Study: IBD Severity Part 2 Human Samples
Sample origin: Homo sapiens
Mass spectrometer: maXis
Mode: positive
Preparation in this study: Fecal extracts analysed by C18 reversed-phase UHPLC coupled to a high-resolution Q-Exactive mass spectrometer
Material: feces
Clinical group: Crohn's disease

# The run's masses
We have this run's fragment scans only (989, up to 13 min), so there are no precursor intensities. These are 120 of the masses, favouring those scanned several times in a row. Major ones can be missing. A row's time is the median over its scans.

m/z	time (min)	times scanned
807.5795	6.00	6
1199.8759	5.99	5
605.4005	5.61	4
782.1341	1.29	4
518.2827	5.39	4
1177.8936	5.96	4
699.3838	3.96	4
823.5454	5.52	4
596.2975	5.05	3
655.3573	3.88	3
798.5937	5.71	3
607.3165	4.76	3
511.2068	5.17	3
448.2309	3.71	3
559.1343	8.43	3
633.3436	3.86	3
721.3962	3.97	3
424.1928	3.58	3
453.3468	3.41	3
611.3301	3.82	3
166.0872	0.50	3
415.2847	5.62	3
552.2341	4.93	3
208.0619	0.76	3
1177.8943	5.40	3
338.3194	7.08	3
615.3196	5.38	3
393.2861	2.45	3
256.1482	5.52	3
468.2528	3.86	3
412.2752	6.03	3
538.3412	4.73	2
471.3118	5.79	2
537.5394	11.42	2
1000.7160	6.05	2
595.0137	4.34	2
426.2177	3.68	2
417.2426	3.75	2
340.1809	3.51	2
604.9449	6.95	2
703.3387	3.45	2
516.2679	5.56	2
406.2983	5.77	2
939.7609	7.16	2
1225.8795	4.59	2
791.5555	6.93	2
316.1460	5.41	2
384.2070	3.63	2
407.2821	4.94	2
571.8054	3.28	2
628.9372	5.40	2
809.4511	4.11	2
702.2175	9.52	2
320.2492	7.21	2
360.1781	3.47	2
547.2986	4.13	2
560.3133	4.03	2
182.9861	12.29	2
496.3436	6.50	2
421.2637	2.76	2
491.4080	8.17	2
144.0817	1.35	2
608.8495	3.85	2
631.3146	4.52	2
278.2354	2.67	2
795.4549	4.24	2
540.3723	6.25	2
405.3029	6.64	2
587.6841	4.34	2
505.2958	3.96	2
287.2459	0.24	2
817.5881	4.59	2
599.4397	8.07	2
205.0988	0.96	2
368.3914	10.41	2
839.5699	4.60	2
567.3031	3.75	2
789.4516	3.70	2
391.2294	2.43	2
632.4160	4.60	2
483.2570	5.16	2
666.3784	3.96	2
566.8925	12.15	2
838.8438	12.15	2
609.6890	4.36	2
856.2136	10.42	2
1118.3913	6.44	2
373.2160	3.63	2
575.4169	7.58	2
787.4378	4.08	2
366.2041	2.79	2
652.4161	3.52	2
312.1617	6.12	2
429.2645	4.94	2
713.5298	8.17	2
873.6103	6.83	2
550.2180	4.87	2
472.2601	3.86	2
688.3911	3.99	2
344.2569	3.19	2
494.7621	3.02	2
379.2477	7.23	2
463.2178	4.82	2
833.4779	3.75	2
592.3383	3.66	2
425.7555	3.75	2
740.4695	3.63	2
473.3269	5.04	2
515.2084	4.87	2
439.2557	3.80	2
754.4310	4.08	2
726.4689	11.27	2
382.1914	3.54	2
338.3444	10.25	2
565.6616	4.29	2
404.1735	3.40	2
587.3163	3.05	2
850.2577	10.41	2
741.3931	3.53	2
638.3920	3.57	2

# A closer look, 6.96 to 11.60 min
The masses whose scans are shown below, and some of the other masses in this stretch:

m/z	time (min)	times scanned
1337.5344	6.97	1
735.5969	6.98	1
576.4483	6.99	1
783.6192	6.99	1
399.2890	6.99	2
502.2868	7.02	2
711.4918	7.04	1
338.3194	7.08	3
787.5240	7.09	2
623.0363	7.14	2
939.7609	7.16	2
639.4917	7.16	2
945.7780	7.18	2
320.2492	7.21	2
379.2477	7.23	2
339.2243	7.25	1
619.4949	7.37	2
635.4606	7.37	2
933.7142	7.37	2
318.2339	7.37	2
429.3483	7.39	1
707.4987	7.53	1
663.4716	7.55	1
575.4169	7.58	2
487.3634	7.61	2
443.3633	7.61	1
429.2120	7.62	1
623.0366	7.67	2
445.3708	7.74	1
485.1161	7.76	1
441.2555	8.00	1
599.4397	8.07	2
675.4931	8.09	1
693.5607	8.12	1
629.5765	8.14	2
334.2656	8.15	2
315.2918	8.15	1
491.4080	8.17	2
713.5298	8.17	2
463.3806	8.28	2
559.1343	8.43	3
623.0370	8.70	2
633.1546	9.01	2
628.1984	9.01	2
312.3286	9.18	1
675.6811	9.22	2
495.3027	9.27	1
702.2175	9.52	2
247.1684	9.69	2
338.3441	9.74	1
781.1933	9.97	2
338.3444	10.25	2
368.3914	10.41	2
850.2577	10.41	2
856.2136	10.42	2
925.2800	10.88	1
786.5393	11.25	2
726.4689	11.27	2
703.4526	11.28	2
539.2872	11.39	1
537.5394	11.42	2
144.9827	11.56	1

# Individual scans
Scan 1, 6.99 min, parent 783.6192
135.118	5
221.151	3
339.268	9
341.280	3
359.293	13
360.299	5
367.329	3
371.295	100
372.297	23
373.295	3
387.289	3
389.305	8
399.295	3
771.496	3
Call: Assigned product ions: 389.305 C25H41O3+, 371.295 C25H39O2+, 359.293 C24H39O2+, 339.268 C24H35O+. Best ion formula, uncertain: C49H83O7+.

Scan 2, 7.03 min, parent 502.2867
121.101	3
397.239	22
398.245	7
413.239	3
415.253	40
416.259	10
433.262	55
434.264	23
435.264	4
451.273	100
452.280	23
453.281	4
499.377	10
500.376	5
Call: Formula candidates: C25H44NO7S+, score 0.33.

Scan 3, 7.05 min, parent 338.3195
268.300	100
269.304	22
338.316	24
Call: Formula candidates: C20H40N3O+, score 0.31.

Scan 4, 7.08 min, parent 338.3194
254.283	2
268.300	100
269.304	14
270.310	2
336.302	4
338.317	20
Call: Formula candidates: C20H40N3O+, score 0.44.

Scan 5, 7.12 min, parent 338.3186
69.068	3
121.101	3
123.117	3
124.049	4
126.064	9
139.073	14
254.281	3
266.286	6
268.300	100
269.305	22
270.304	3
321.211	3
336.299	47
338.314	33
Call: Formula candidates: C20H40N3O+, score 0.41.

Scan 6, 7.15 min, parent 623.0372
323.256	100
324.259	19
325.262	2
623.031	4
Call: Reads as inorganic or metal-containing ion. This scan alone may not settle the call.

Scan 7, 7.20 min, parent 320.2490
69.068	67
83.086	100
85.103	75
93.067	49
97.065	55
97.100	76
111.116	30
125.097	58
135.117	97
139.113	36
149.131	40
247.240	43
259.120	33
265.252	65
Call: Small ions: 97.100 C7H13+, 97.065 C6H9O+, 83.086 C6H11+.

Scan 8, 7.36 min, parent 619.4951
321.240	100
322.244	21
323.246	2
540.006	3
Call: Best ion formula, uncertain: C36H68NaO6+.

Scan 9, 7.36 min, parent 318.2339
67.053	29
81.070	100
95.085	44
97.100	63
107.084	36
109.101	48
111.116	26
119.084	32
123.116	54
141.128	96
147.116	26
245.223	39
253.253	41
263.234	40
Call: Small ions: 111.116 C8H15+, 109.101 C8H13+, 95.085 C7H11+, 81.070 C6H9+.

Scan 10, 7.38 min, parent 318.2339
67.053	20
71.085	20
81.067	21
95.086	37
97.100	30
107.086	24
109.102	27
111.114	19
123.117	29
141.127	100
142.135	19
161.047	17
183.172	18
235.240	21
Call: Small ions: 107.086 C8H11+.

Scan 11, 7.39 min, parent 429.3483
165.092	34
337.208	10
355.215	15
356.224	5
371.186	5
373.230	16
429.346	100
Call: Ion formula C25H46N2NaO2+; adduct and structure open. This ion alone may not settle the call.

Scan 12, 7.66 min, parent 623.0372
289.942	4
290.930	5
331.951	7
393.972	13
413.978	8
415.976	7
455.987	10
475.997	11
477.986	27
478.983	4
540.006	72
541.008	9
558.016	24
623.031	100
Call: Reads as inorganic or metal-containing ion. This scan alone may not settle the call.

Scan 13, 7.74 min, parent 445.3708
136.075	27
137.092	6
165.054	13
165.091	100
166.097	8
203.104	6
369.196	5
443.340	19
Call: C29H49O3+; most likely C29H48O3 as [M+H]+. No structure assigned. Likely class: Prenol lipids. This scan alone may not settle the call.
Candidates for C29H48O3 [M+H]+, with the chance of each:
  Cc1c(C)c2c(c(C)c1O)CCC(C)(CCCC(C)CCCC(C)CCCC(C)C=O)O2 (in silico) 7%
  Cc1c(C)c2c(c(C)c1O)CC(=O)C(C)(CCCC(C)CCCC(C)CCCC(C)C)O2 4%
  Cc1c(C)c2c(c(C)c1O)CCC(C)(CCCC(C)CCCC(C)CCCC1(C)CO1)O2 (in silico) 3%
  not listed 86%

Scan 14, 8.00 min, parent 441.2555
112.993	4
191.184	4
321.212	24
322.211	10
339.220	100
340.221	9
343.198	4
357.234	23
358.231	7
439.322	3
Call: Formula candidates: C21H37N4O4S+, score 0.10.

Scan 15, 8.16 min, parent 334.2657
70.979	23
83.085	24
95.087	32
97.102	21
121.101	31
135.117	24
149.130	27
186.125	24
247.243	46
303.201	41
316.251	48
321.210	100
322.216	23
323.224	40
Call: Small ions: 121.101 C9H13+, 97.102 C7H13+, 83.085 C6H11+.

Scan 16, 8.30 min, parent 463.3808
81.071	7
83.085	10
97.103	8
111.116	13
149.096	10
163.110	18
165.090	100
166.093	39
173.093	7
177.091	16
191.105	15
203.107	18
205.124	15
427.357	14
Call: Fragments: 203.107 C13H15O2+, 165.090 C10H13O2+. C29H51O4+; most likely C29H50O4 as [M+H]+. No structure assigned. Likely class: Prenol lipids.
Candidates for C29H50O4 [M+H]+, with the chance of each:
  Cc1c(C)c2c(c(C)c1O)CCC(C)(CCCC(C)CC(O)CC(C)CCCC(C)(C)O)O2 13%
  Cc1c(C)c2c(c(C)c1O)CCC(C)(CCCC(C)CCCC(C)(O)CCCC(C)(C)O)O2 9%
  not listed 78%

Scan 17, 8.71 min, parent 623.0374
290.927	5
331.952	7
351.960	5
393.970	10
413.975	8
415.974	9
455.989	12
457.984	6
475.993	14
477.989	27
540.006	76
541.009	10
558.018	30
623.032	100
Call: Reads as inorganic or metal-containing ion. This scan alone may not settle the call.

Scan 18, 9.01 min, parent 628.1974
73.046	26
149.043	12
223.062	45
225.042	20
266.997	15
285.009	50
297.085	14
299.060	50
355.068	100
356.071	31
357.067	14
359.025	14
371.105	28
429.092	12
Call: Reads as siloxane background ion.

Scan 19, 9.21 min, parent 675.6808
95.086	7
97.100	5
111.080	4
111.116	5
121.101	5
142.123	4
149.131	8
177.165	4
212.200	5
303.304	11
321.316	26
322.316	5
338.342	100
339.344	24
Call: Ion formula C44H87N2O2+; adduct and structure open. This scan alone may not settle the call.

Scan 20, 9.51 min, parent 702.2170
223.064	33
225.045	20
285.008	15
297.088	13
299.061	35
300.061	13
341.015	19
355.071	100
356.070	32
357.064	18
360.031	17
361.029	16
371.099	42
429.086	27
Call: Reads as siloxane background ion.

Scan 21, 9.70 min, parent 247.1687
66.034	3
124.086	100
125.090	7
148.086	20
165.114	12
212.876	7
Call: Fragment formulas: 165.114 C8H13N4+, 148.086 C8H10N3+, 124.086 C6H10N3+. Best ion formula, uncertain: C12H19N6+.

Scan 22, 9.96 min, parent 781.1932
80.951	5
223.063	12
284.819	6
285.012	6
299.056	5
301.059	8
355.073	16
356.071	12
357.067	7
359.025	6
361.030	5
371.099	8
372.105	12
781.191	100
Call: Reads as siloxane background ion. This scan alone may not settle the call.

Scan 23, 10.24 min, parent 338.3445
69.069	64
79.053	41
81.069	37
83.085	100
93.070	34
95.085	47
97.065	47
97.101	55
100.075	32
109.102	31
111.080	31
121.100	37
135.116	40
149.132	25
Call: Peaks explained: 97.101 C7H13+, 83.085 C6H11+, 69.069 C5H9+. C22H44NO+; most likely C22H43NO as [M+H]+. No structure assigned.

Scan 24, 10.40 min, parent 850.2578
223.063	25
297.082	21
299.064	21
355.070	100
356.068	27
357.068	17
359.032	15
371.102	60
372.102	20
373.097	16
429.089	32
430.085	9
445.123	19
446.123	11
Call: Reads as siloxane background ion.

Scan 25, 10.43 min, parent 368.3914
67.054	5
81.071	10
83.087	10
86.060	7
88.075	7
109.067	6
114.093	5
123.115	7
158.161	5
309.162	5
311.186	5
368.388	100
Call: Best ion formula, uncertain: C24H50NO+. This scan alone may not settle the call.

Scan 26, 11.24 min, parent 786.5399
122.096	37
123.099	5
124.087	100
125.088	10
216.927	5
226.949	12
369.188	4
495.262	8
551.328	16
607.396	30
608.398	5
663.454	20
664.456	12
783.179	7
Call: Small ions: 124.087 C6H10N3+, 122.096 C8H12N+.

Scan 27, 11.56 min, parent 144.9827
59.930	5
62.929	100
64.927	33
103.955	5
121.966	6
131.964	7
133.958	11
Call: Reads as inorganic or metal-containing ion.

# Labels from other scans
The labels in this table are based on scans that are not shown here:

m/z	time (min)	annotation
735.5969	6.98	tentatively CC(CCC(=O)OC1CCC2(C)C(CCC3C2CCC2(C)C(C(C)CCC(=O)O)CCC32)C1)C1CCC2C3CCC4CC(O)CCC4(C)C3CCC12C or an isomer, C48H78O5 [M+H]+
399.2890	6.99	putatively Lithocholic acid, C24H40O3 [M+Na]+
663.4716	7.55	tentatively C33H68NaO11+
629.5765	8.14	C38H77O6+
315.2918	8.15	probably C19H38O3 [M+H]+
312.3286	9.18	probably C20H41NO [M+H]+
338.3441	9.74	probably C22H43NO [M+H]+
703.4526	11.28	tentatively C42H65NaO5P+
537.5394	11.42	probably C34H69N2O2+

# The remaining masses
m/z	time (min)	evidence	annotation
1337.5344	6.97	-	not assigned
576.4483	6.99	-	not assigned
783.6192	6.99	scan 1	tentatively C49H83O7+
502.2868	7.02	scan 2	not assigned
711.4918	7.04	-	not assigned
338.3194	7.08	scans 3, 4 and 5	not assigned
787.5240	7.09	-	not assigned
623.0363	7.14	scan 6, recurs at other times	probably an inorganic or metal-containing ion (perhaps background, or a peak's tail)
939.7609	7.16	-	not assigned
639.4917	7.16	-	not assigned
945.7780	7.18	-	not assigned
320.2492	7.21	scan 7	not assigned
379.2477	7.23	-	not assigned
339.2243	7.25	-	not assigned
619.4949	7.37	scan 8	tentatively C36H68NaO6+
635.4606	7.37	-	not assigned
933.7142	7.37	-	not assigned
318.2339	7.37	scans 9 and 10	not assigned
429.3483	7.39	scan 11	probably C25H46N2NaO2+
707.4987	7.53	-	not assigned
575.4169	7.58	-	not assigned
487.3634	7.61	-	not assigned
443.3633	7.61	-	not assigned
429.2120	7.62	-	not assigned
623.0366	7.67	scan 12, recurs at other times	probably an inorganic or metal-containing ion (perhaps background, or a peak's tail)
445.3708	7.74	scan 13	probably C29H48O3 [M+H]+
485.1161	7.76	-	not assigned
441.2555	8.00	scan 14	not assigned
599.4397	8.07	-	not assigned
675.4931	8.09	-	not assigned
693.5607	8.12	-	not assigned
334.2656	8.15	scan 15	not assigned
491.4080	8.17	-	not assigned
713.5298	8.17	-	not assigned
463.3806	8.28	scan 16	probably C29H50O4 [M+H]+
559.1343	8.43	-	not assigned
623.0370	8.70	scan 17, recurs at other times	probably an inorganic or metal-containing ion (perhaps background, or a peak's tail)
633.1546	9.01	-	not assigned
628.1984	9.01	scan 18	probably a siloxane background ion
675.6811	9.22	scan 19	probably C44H87N2O2+
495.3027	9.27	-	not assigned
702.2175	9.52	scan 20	probably a siloxane background ion
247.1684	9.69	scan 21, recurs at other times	tentatively C12H19N6+ (perhaps background, or a peak's tail)
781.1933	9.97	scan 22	probably a siloxane background ion
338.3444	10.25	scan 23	probably C22H43NO [M+H]+
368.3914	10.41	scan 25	tentatively C24H50NO+
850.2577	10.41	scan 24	probably a siloxane background ion
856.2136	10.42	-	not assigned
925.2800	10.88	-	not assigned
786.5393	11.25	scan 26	not assigned
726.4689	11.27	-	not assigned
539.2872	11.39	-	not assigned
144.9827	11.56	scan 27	probably an inorganic or metal-containing ion